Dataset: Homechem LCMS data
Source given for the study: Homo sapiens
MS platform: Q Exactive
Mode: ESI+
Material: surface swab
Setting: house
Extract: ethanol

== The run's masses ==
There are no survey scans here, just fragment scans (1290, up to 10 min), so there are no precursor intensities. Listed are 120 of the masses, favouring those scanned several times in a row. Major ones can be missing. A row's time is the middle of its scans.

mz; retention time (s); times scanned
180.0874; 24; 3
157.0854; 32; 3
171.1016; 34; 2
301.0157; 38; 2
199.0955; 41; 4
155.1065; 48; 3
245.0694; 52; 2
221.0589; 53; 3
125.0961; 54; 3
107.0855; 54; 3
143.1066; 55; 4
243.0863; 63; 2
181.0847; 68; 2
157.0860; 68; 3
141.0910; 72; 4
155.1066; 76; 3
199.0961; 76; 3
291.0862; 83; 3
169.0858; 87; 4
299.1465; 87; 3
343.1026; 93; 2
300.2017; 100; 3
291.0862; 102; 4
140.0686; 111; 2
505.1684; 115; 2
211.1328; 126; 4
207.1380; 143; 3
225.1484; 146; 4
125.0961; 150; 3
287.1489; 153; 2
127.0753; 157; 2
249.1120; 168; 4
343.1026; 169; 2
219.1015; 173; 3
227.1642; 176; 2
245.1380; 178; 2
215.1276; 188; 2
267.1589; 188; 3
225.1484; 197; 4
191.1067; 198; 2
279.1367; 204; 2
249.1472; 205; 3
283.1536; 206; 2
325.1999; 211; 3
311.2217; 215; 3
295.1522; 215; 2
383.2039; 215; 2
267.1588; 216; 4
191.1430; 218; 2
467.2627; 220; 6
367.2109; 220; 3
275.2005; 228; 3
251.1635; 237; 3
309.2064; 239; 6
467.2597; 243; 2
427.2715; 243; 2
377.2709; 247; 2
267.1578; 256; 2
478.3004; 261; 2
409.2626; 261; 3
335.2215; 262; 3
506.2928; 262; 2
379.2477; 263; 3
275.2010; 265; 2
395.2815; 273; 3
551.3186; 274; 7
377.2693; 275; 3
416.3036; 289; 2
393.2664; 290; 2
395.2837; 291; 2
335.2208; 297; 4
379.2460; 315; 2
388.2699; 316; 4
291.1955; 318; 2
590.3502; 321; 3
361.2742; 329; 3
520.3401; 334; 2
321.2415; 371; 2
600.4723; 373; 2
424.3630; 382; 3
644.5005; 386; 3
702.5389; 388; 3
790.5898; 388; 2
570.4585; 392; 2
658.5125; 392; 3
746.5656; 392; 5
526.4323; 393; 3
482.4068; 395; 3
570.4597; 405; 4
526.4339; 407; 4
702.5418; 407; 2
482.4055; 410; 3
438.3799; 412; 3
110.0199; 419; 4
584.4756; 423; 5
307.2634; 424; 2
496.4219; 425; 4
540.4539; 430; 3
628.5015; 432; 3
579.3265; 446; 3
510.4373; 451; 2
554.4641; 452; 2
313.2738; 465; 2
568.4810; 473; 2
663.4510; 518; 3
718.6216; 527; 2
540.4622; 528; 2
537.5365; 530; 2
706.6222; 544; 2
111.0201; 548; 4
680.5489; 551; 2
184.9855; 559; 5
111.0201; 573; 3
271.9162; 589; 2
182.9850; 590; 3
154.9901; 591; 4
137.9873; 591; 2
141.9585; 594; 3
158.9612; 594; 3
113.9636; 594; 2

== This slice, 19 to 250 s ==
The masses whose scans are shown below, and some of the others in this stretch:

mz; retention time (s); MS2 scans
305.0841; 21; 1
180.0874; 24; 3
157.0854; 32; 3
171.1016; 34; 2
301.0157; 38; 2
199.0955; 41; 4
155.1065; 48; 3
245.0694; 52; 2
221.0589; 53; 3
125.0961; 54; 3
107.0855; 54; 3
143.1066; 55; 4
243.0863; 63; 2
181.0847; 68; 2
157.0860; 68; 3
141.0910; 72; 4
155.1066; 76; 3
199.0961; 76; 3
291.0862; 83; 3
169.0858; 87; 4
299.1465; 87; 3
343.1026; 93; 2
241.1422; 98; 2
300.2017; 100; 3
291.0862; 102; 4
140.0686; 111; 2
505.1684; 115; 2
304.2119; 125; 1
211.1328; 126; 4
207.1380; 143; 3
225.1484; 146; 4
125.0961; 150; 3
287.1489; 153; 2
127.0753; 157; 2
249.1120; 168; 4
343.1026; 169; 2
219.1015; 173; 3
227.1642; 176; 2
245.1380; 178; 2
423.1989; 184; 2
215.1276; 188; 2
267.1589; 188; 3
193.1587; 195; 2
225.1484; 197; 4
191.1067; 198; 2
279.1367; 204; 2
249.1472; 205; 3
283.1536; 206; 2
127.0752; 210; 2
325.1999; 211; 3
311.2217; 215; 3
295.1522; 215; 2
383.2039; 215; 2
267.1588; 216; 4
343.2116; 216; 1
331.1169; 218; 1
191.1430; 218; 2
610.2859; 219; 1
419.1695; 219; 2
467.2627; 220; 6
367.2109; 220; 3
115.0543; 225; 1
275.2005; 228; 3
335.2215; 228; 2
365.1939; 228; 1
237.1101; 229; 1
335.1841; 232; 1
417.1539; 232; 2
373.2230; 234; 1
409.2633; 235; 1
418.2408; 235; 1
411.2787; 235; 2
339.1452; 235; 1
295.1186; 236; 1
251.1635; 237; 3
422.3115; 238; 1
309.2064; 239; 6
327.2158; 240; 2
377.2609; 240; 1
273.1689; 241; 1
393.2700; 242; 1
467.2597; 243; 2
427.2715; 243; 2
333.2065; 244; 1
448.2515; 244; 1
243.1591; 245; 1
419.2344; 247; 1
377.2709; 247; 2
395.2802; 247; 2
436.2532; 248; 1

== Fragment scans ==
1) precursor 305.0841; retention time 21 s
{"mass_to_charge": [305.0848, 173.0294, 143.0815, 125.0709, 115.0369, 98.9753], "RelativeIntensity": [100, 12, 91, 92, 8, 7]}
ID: Fragments with one fitting formula: 143.0815 C6H11N2O2+, 125.0709 C6H9N2O+. Formula: undetermined. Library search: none.

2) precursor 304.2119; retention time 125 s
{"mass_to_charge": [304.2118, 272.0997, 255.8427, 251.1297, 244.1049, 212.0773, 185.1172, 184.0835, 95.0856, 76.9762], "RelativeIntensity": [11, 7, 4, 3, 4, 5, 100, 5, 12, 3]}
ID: Best ion formula, uncertain: C15H30NO5+. Confidence 0.51.
Fragment ions:
  304.2118: C15H30NO5+ precursor
  185.1172: C10H17O3+
  95.0856: C7H11+

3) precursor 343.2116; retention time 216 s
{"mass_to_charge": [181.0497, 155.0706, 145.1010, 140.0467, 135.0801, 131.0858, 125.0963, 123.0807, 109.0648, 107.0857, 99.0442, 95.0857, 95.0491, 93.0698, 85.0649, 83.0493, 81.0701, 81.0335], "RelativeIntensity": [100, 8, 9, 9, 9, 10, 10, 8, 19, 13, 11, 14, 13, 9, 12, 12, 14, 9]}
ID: Best ion formula, uncertain: C18H31O6+. Confidence 0.81.
Fragment ions:
  181.0497: C9H9O4+
  155.0706: C8H11O3+
  145.1010: C11H13+
  135.0801: C9H11O+
  131.0858: C10H11+
  125.0963: C8H13O+
  123.0807: C8H11O+
  109.0648: C7H9O+
  107.0857: C8H11+
  99.0442: C5H7O2+
  95.0857: C7H11+
  95.0491: C6H7O+
  93.0698: C7H9+
  85.0649: C5H9O+
  83.0493: C5H7O+
  81.0701: C6H9+
  81.0335: C5H5O+

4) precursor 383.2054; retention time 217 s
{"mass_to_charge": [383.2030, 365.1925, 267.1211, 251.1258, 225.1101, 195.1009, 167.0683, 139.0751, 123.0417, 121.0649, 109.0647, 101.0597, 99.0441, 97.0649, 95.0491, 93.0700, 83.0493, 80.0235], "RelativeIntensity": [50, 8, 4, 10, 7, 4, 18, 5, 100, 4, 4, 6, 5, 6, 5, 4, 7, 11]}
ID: Best ion formula, uncertain: C18H32NaO7+. Another ion of the same compound would help confirm this. Confidence 0.52.
Fragment ions:
  383.2030: C18H32NaO7+ precursor
  365.1925: C18H30NaO6+ loss of H2O
  267.1211: C12H20NaO5+
  251.1258: C12H20NaO4+
  225.1101: C10H18NaO4+
  195.1009: C11H15O3+
  167.0683: C7H12NaO3+
  139.0751: C8H11O2+
  123.0417: C5H8NaO2+
  101.0597: C5H9O2+
  99.0441: C5H7O2+
  97.0649: C6H9O+
  95.0491: C6H7O+
  83.0493: C5H7O+

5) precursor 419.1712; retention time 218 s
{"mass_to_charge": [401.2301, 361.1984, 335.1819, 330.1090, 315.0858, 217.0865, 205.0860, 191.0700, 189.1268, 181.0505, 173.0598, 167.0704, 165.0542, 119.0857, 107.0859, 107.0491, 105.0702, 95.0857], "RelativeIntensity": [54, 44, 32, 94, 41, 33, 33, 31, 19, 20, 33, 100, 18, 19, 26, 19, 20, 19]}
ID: Tentatively syringaresinol, COc1cc(C2OCC3C(c4cc(OC)c(O)c(OC)c4)OCC23)cc(OC)c1O (C22H26O8, [M+H]+). Confidence 0.52.
Ranked candidates for C22H26O8 [M+H]+:
  52% syringaresinol, COc1cc(C2OCC3C(c4cc(OC)c(O)c(OC)c4)OCC23)cc(OC)c1O
  48% other
Fragment ions:
  330.1090: C18H18O6+•
  315.0858: C17H15O6+
  217.0865: C13H13O3+
  205.0860: C12H13O3+
  191.0700: C11H11O3+
  189.1268: C13H17O+
  181.0505: C9H9O4+
  173.0598: C11H9O2+
  167.0704: C9H11O3+
  165.0542: C9H9O3+
  119.0857: C9H11+
  107.0859: C8H11+
  107.0491: C7H7O+
  105.0702: C8H9+
  95.0857: C7H11+

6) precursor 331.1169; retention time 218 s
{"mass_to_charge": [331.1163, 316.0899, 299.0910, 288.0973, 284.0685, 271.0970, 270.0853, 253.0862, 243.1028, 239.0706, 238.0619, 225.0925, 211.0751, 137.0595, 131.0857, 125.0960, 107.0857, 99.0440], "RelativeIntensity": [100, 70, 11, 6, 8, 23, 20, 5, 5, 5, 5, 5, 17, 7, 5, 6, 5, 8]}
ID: C18H19O6+; most likely C18H18O6 as [M+H]+. No structure assigned.

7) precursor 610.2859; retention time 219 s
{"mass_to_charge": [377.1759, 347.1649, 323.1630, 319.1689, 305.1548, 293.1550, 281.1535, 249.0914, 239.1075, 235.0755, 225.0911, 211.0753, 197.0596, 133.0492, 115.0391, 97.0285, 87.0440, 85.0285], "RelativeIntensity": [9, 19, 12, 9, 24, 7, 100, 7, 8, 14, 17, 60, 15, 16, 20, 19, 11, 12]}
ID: [M+NH4]+ of C30H40O12; a weak lead is Aceroside III, OCC1(O)COC(OCC2OC(OC3CCCCc4ccc(O)c(c4)Oc4ccc(cc4)CC3)C(O)C(O)C2O)C1O or something close to it. Confidence 0.52.
Ranked candidates for C30H40O12 [M+NH4]+:
  34% Aceroside III, OCC1(O)COC(OCC2OC(OC3CCCCc4ccc(O)c(c4)Oc4ccc(cc4)CC3)C(O)C(O)C2O)C1O
  13% OCC1(O)COC(OCC2OC(OC3CCCCc4ccc(O)c(c4)Oc4cccc(c4)CC3)C(O)C(O)C2O)C1O
  53% other
Fragment ions:
  323.1630: C21H23O3+
  319.1689: C22H23O2+
  305.1548: C21H21O2+
  281.1535: C19H21O2+
  249.0914: C17H13O2+
  239.1075: C16H15O2+
  235.0755: C16H11O2+
  225.0911: C15H13O2+
  211.0753: C14H11O2+
  197.0596: C13H9O2+
  133.0492: C5H9O4+
  115.0391: C5H7O3+
  97.0285: C5H5O2+
  87.0440: C4H7O2+
  85.0285: C4H5O2+

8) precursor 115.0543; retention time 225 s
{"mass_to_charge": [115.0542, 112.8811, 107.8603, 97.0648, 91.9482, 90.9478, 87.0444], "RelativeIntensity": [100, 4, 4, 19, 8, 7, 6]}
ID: Best ion formula, uncertain: C9H7+. Possibly formed in the source.

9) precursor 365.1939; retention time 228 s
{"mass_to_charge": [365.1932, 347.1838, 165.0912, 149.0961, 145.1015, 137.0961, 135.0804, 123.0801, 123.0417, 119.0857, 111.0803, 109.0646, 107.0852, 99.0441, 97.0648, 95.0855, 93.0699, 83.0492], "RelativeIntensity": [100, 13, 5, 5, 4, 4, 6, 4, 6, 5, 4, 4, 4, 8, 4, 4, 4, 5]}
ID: Best ion formula, uncertain: C18H30NaO6+. Confidence 0.67.
Fragment ions:
  365.1932: C18H30NaO6+ precursor
  347.1838: C18H28NaO5+ loss of H2O
  165.0912: C10H13O2+
  149.0961: C10H13O+
  145.1015: C11H13+
  137.0961: C9H13O+
  135.0804: C9H11O+
  123.0801: C8H11O+
  123.0417: C5H8NaO2+
  119.0857: C9H11+
  111.0803: C7H11O+
  109.0646: C7H9O+
  107.0852: C8H11+
  99.0441: C5H7O2+
  97.0648: C6H9O+
  95.0855: C7H11+
  93.0699: C7H9+
  83.0492: C5H7O+

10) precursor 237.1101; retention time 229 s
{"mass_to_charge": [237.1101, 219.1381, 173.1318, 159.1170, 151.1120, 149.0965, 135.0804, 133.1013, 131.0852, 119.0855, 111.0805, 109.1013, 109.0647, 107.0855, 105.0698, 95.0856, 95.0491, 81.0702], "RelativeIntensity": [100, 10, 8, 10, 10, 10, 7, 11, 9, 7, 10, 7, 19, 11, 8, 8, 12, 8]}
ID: C11H18NaO4+; most likely C11H18O4 as [M+Na]+. No structure assigned. A better scan would help confirm this. Confidence 0.71.
Fragment ions:
  237.1101: C11H18NaO4+ precursor
  151.1120: C10H15O+ loss of CH3NaO3
  149.0965: C10H13O+
  135.0804: C9H11O+
  133.1013: C10H13+
  131.0852: C10H11+
  119.0855: C9H11+
  111.0805: C7H11O+
  109.1013: C8H13+
  109.0647: C7H9O+
  107.0855: C8H11+
  105.0698: C8H9+
  95.0856: C7H11+
  95.0491: C6H7O+
  81.0702: C6H9+

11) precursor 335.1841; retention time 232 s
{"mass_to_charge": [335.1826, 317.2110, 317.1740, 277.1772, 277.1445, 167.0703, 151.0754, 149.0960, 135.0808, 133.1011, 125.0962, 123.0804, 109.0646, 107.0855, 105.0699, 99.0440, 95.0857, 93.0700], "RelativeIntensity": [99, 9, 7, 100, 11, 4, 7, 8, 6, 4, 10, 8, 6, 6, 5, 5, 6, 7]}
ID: Best ion formula, uncertain: C17H28NaO5+. A better scan would help confirm this. Confidence 0.76.
Fragment ions:
  335.1826: C17H28NaO5+ precursor
  277.1772: C15H26NaO3+ loss of C2H2O2
  167.0703: C9H11O3+
  151.0754: C9H11O2+
  149.0960: C10H13O+
  135.0808: C9H11O+
  133.1011: C10H13+
  125.0962: C8H13O+
  123.0804: C8H11O+
  109.0646: C7H9O+
  107.0855: C8H11+
  105.0699: C8H9+
  99.0440: C5H7O2+
  95.0857: C7H11+
  93.0700: C7H9+

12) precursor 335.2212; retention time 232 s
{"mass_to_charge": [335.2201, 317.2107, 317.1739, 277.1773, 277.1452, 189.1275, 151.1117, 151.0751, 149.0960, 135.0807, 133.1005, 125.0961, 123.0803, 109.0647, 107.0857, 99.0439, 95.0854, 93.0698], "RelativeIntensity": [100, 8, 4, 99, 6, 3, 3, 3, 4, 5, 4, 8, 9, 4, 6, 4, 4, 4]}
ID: The ion is C20H31O4+. A better scan would help confirm this.

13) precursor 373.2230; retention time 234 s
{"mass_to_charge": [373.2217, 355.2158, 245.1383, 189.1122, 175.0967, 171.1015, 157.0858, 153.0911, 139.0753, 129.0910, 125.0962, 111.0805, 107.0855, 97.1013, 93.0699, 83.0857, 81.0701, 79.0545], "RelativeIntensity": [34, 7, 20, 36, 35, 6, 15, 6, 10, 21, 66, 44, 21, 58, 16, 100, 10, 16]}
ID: Best ion formula, uncertain: C19H33O7+. Confidence 0.88.
Fragment ions:
  373.2217: C19H33O7+ precursor
  245.1383: C12H21O5+
  189.1122: C9H17O4+
  175.0967: C8H15O4+
  171.1015: C9H15O3+
  157.0858: C8H13O3+
  153.0911: C9H13O2+
  139.0753: C8H11O2+
  129.0910: C7H13O2+
  125.0962: C8H13O+
  111.0805: C7H11O+
  107.0855: C8H11+
  97.1013: C7H13+
  93.0699: C7H9+
  83.0857: C6H11+
  81.0701: C6H9+
  79.0545: C6H7+

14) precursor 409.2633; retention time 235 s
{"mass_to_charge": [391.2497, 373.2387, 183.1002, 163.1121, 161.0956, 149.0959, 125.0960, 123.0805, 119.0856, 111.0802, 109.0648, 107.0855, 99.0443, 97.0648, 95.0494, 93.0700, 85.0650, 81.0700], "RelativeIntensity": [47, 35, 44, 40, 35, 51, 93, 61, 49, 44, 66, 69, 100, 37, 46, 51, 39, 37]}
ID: Fragments with one fitting formula: 163.1121 C11H15O+, 149.0959 C10H13O+, 125.0960 C8H13O+, 123.0805 C8H11O+, 119.0856 C9H11+, 111.0802 C7H11O+, 109.0648 C7H9O+, 107.0855 C8H11+, 99.0443 C5H7O2+, 97.0648 C6H9O+, 95.0494 C6H7O+, 93.0700 C7H9+, 85.0650 C5H9O+, 81.0700 C6H9+. Tentative formulas, best first: C20H41O6S+, score 0.45; C21H37N4O2S+, score 0.10. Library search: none.

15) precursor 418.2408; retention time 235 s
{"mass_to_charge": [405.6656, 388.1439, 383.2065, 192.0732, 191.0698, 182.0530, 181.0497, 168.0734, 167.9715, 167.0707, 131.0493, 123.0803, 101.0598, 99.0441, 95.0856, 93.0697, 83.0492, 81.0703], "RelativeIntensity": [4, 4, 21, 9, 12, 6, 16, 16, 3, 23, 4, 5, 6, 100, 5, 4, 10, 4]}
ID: Fragments with one fitting formula: 167.0707 C9H11O3+, 101.0598 C5H9O2+, 99.0441 C5H7O2+, 83.0492 C5H7O+. Formula: undetermined. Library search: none.

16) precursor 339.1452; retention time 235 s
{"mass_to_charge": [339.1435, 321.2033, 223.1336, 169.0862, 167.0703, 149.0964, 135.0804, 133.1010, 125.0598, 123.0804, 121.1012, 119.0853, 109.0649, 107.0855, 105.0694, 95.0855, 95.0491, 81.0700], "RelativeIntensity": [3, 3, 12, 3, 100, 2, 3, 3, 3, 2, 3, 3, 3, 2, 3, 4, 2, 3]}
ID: Tentative formulas, best first: C17H23O7+, score 0.16. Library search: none.

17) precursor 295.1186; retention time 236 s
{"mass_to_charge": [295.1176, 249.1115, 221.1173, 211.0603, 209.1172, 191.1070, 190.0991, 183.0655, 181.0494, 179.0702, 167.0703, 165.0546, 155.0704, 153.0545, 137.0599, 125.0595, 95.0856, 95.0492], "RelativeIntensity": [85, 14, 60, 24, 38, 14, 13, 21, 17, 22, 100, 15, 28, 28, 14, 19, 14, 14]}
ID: Best ion formula, uncertain: C15H19O6+. Confidence 0.79.
Ranked candidates for C15H18O6 [M+H]+:
  12% Tutin, C=C(C)C1C2OC(=O)C1C1(O)C3OC3C3(CO3)C1(C)C2O
  4% Corianin, C=C(C)C1C2OC(=O)C1C1(O)C3OC3C3(O)COC2C31C
  84% other
Fragment ions:
  295.1176: C15H19O6+ precursor
  249.1115: C14H17O4+ loss of CH2O2
  221.1173: C13H17O3+ loss of C2H2O3
  211.0603: C10H11O5+ loss of C5H8O
  209.1172: C12H17O3+ loss of C3H2O3
  191.1070: C12H15O2+
  190.0991: C12H14O2+•
  183.0655: C9H11O4+
  181.0494: C9H9O4+
  179.0702: C10H11O3+
  167.0703: C9H11O3+
  165.0546: C9H9O3+
  155.0704: C8H11O3+
  153.0545: C8H9O3+
  137.0599: C8H9O2+
  125.0595: C7H9O2+
  95.0856: C7H11+
  95.0492: C6H7O+

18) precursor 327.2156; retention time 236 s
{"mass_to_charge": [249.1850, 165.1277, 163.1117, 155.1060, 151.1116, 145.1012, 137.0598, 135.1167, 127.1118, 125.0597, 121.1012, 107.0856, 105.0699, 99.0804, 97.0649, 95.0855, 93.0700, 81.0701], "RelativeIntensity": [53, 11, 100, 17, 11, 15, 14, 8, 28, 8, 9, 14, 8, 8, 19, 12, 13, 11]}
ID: C18H31O5+; most likely C18H30O5 as [M+H]+. No structure assigned. Confidence 0.85.
Fragment ions:
  249.1850: C16H25O2+ loss of C2H6O3
  165.1277: C11H17O+
  163.1117: C11H15O+
  155.1060: C9H15O2+
  151.1116: C10H15O+
  145.1012: C11H13+
  137.0598: C8H9O2+
  135.1167: C10H15+
  127.1118: C8H15O+
  125.0597: C7H9O2+
  121.1012: C9H13+
  107.0856: C8H11+
  105.0699: C8H9+
  99.0804: C6H11O+
  97.0649: C6H9O+
  95.0855: C7H11+
  93.0700: C7H9+
  81.0701: C6H9+

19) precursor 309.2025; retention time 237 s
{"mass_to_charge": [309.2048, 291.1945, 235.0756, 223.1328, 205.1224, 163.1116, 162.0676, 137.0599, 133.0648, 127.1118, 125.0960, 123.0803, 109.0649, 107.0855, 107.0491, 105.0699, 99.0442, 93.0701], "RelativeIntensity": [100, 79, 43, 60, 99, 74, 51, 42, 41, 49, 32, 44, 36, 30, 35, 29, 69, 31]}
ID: Comes out with scan 18, and the two masses fit one molecule, C18H30O5, as [M+H]+ there and [M+H-H2O]+ here. Without that clue: Fragments with one fitting formula: 127.1118 C8H15O+, 125.0960 C8H13O+, 109.0649 C7H9O+, 107.0855 C8H11+, 107.0491 C7H7O+, 105.0699 C8H9+, 99.0442 C5H7O2+, 93.0701 C7H9+. Formula: undetermined. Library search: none.

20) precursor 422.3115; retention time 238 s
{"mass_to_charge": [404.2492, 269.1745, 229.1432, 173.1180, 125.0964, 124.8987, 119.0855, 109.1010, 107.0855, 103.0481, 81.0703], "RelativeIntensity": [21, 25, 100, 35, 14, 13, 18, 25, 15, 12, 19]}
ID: C21H44NO7+; most likely C21H40O7 as [M+NH4]+. No structure assigned. Confidence 0.91. Class: Fatty Acyls.
Fragment ions:
  229.1432: C12H21O4+
  173.1180: C9H17O3+
  125.0964: C8H13O+
  119.0855: C9H11+
  109.1010: C8H13+
  107.0855: C8H11+
  81.0703: C6H9+

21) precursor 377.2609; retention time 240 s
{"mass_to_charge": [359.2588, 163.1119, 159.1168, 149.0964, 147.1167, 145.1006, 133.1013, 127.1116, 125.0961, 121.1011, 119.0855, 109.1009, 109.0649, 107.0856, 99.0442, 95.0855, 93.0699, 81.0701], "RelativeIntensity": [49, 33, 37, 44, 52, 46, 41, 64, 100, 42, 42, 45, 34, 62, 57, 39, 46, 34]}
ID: Fragments with one fitting formula: 163.1119 C11H15O+, 159.1168 C12H15+, 149.0964 C10H13O+, 147.1167 C11H15+, 145.1006 C11H13+, 133.1013 C10H13+, 127.1116 C8H15O+, 125.0961 C8H13O+, 121.1011 C9H13+, 119.0855 C9H11+, 109.1009 C8H13+, 109.0649 C7H9O+, 107.0856 C8H11+, 99.0442 C5H7O2+, 95.0855 C7H11+, 93.0699 C7H9+, 81.0701 C6H9+. Formula: undetermined. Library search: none.

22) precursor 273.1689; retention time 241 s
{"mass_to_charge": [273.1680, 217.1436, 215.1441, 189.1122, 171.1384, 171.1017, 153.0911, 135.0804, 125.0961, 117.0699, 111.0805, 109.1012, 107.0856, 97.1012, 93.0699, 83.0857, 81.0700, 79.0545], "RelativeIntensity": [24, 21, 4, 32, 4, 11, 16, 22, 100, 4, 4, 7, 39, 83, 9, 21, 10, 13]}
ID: C14H25O5+; most likely C14H24O5 as [M+H]+. No structure assigned. Confidence 0.84.
Fragment ions:
  273.1680: C14H25O5+ precursor
  217.1436: C11H21O4+ loss of C3H4O
  189.1122: C9H17O4+ loss of C5H8O
  171.1384: C10H19O2+
  171.1017: C9H15O3+
  153.0911: C9H13O2+
  135.0804: C9H11O+
  125.0961: C8H13O+
  111.0805: C7H11O+
  109.1012: C8H13+
  107.0856: C8H11+
  97.1012: C7H13+
  93.0699: C7H9+
  83.0857: C6H11+
  81.0700: C6H9+
  79.0545: C6H7+

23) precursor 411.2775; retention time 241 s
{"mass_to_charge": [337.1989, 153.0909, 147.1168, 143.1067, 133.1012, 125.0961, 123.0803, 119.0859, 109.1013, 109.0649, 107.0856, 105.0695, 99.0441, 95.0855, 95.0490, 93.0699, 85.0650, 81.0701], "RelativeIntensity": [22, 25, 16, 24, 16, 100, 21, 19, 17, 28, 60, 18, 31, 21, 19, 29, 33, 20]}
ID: Fragments with one fitting formula: 147.1168 C11H15+, 143.1067 C8H15O2+, 133.1012 C10H13+, 125.0961 C8H13O+, 123.0803 C8H11O+, 119.0859 C9H11+, 109.1013 C8H13+, 109.0649 C7H9O+, 107.0856 C8H11+, 105.0695 C8H9+, 99.0441 C5H7O2+, 95.0855 C7H11+, 95.0490 C6H7O+, 93.0699 C7H9+, 85.0650 C5H9O+, 81.0701 C6H9+. Formula: undetermined. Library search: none.

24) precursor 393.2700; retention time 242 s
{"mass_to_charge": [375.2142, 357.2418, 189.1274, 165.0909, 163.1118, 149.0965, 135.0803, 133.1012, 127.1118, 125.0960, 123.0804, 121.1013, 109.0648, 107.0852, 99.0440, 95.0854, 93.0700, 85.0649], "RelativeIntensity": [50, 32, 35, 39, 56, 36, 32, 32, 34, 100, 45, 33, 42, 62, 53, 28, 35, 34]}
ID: Fragments with one fitting formula: 163.1118 C11H15O+, 149.0965 C10H13O+, 135.0803 C9H11O+, 133.1012 C10H13+, 127.1118 C8H15O+, 125.0960 C8H13O+, 123.0804 C8H11O+, 121.1013 C9H13+, 109.0648 C7H9O+, 107.0852 C8H11+, 99.0440 C5H7O2+, 95.0854 C7H11+, 93.0700 C7H9+, 85.0649 C5H9O+. Tentative formulas, best first: C17H37N4O6+, score 0.16. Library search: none.

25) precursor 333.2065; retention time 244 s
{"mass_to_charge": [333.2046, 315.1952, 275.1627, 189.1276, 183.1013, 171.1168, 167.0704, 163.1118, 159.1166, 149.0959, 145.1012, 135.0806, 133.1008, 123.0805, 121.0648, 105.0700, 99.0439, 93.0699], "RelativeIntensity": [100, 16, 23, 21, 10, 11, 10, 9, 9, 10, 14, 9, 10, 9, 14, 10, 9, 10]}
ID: The ion is C20H29O4+. Confidence 1.00.
Fragment ions:
  333.2046: C20H29O4+ precursor
  315.1952: C20H27O3+ loss of H2O
  189.1276: C13H17O+
  183.1013: C10H15O3+
  171.1168: C13H15+
  167.0704: C9H11O3+
  163.1118: C11H15O+
  159.1166: C12H15+
  149.0959: C10H13O+
  145.1012: C11H13+
  135.0806: C9H11O+
  133.1008: C10H13+
  123.0805: C8H11O+
  121.0648: C8H9O+
  105.0700: C8H9+
  99.0439: C5H7O2+
  93.0699: C7H9+

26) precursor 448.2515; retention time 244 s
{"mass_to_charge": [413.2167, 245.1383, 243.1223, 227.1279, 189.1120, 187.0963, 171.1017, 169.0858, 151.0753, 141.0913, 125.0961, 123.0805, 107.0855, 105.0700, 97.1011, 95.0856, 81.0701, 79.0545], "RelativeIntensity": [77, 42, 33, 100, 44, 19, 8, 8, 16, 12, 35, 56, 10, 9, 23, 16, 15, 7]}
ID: Best ion formula, uncertain: C21H38NO9+.
Fragment ions:
  413.2167: C21H33O8+ loss of H2O + NH3
  245.1383: C12H21O5+
  243.1223: C12H19O5+
  227.1279: C12H19O4+
  189.1120: C9H17O4+
  187.0963: C9H15O4+
  171.1017: C9H15O3+
  169.0858: C9H13O3+
  151.0753: C9H11O2+
  141.0913: C8H13O2+
  125.0961: C8H13O+
  123.0805: C8H11O+
  107.0855: C8H11+
  105.0700: C8H9+
  97.1011: C7H13+
  95.0856: C7H11+
  81.0701: C6H9+
  79.0545: C6H7+

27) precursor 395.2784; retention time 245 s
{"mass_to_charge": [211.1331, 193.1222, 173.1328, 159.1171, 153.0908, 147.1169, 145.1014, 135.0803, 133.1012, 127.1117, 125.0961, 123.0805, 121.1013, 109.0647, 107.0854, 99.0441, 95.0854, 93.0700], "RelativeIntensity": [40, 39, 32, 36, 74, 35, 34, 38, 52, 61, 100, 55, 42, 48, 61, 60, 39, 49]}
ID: C23H39O5+; most likely C23H38O5 as [M+H]+. No structure assigned. A better scan would help confirm this. Confidence 0.78.
Fragment ions:
  211.1331: C12H19O3+
  193.1222: C12H17O2+
  173.1328: C13H17+
  159.1171: C12H15+
  153.0908: C9H13O2+
  147.1169: C11H15+
  145.1014: C11H13+
  135.0803: C9H11O+
  133.1012: C10H13+
  127.1117: C8H15O+
  125.0961: C8H13O+
  123.0805: C8H11O+
  121.1013: C9H13+
  109.0647: C7H9O+
  107.0854: C8H11+
  99.0441: C5H7O2+
  95.0854: C7H11+
  93.0700: C7H9+

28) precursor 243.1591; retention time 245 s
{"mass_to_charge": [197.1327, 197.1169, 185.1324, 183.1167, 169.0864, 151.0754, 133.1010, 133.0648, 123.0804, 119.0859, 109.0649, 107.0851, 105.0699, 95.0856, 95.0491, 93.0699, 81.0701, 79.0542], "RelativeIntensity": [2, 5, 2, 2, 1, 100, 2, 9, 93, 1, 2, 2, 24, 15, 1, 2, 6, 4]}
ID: C13H23O4+; most likely C13H22O4 as [M+H]+. No structure assigned. Confidence 0.92.
Fragment ions:
  197.1169: C11H17O3+ loss of C2H6O
  133.0648: C9H9O+
  123.0804: C8H11O+
  105.0699: C8H9+
  95.0856: C7H11+
  81.0701: C6H9+

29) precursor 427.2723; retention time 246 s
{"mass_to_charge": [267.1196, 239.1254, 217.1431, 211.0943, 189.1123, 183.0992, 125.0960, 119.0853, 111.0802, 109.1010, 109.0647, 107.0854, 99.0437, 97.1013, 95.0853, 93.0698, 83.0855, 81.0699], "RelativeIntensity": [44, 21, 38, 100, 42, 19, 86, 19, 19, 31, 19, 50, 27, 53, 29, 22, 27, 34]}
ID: Fragments with one fitting formula: 125.0960 C8H13O+, 119.0853 C9H11+, 111.0802 C7H11O+, 109.1010 C8H13+, 109.0647 C7H9O+, 107.0854 C8H11+, 97.1013 C7H13+, 95.0853 C7H11+, 93.0698 C7H9+, 83.0855 C6H11+, 81.0699 C6H9+. Formula: undetermined. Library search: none.

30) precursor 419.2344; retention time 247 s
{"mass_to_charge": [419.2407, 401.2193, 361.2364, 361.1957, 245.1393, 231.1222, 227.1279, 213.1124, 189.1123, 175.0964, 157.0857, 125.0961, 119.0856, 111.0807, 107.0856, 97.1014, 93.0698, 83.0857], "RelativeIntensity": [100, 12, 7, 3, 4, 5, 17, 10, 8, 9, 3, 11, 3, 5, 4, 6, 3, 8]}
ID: Fragments with one fitting formula: 157.0857 C8H13O3+, 125.0961 C8H13O+, 119.0856 C9H11+, 111.0807 C7H11O+, 107.0856 C8H11+, 97.1014 C7H13+, 93.0698 C7H9+, 83.0857 C6H11+. Formula: undetermined. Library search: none.

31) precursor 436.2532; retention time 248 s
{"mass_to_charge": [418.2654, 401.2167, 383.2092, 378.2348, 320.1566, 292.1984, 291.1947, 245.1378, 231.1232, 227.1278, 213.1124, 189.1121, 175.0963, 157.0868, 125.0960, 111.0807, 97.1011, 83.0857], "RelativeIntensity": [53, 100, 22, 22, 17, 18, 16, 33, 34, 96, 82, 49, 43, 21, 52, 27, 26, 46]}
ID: Best ion formula, uncertain: C20H38NO9+.
Fragment ions:
  401.2167: C20H33O8+ loss of H2O + NH3
  291.1947: C18H27O3+
  245.1378: C12H21O5+
  231.1232: C11H19O5+
  227.1278: C12H19O4+
  213.1124: C11H17O4+
  189.1121: C9H17O4+
  175.0963: C8H15O4+
  157.0868: C8H13O3+
  125.0960: C8H13O+
  111.0807: C7H11O+
  97.1011: C7H13+
  83.0857: C6H11+

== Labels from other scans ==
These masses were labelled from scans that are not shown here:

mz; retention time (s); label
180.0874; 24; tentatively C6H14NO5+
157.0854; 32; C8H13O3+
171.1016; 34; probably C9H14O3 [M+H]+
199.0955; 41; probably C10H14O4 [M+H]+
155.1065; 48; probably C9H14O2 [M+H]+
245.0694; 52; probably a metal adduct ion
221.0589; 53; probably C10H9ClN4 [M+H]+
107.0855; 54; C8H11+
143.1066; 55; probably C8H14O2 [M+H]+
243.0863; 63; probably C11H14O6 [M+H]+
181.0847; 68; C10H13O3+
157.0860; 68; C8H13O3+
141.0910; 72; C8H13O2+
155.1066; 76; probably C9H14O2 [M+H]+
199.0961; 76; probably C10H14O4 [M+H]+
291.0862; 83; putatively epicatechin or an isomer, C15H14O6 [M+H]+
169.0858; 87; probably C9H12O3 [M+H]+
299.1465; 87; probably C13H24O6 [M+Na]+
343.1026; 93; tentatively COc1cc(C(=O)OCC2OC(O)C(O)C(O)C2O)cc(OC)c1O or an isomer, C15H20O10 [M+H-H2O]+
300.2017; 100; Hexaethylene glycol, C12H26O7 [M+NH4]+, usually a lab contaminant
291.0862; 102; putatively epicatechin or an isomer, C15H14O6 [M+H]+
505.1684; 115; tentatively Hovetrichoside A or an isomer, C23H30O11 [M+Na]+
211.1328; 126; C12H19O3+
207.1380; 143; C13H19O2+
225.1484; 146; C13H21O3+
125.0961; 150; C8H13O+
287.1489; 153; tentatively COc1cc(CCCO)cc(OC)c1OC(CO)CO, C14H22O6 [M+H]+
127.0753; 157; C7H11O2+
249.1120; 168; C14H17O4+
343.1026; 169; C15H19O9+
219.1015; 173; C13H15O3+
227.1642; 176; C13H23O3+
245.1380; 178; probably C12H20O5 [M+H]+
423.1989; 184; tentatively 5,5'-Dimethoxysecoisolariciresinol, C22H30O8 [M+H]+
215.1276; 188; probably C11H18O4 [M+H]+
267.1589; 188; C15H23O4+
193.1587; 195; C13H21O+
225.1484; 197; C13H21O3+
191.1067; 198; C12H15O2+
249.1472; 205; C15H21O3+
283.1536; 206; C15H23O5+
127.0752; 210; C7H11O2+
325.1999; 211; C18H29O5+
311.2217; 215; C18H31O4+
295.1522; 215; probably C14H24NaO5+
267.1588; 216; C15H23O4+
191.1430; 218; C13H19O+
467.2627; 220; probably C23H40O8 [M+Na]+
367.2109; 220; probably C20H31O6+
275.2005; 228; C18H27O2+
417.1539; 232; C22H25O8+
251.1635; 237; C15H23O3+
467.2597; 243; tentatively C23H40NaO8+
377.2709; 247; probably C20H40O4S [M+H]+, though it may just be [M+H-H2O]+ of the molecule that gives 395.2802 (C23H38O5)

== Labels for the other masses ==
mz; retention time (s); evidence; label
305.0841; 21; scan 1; not assigned
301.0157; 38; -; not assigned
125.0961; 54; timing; probably [M+H-H2O]+ of the molecule that gives 143.1066 (C8H14O2)
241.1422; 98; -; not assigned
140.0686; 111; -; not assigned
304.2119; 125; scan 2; tentatively C15H30NO5+
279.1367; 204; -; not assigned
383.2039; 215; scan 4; tentatively C18H32NaO7+
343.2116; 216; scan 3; tentatively C18H31O6+
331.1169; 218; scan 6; probably C18H18O6 [M+H]+
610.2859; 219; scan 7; tentatively Aceroside III or an isomer, C30H40O12 [M+NH4]+
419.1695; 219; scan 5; tentatively syringaresinol, C22H26O8 [M+H]+
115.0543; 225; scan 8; tentatively C9H7+
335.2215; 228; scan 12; probably C20H31O4+
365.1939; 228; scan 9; tentatively C18H30NaO6+
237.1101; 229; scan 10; probably C11H18O4 [M+Na]+
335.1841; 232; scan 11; tentatively C17H28NaO5+
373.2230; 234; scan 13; tentatively C19H33O7+
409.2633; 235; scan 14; not assigned
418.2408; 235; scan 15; not assigned
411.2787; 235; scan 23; not assigned
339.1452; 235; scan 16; not assigned
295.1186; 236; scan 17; tentatively C15H19O6+
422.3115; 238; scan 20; probably C21H40O7 [M+NH4]+
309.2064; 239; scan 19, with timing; probably [M+H-H2O]+ of the molecule that gives 327.2158 (C18H30O5)
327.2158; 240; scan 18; probably C18H30O5 [M+H]+
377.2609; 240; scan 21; not assigned
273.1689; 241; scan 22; probably C14H24O5 [M+H]+
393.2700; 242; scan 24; not assigned
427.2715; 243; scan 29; not assigned
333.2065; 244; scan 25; C20H29O4+
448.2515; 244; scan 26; tentatively C21H38NO9+
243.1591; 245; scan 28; probably C13H22O4 [M+H]+
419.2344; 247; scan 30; not assigned
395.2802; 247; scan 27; probably C23H38O5 [M+H]+
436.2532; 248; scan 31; tentatively C20H38NO9+

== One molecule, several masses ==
- At 55 s, 2 masses probably come from one molecule, C8H14O2: 143.1066 [M+H]+ and 125.0961 [M+H-H2O]+.
- At 240 s, 2 masses probably come from one molecule, C18H30O5: 327.2158 [M+H]+ and 309.2064 [M+H-H2O]+.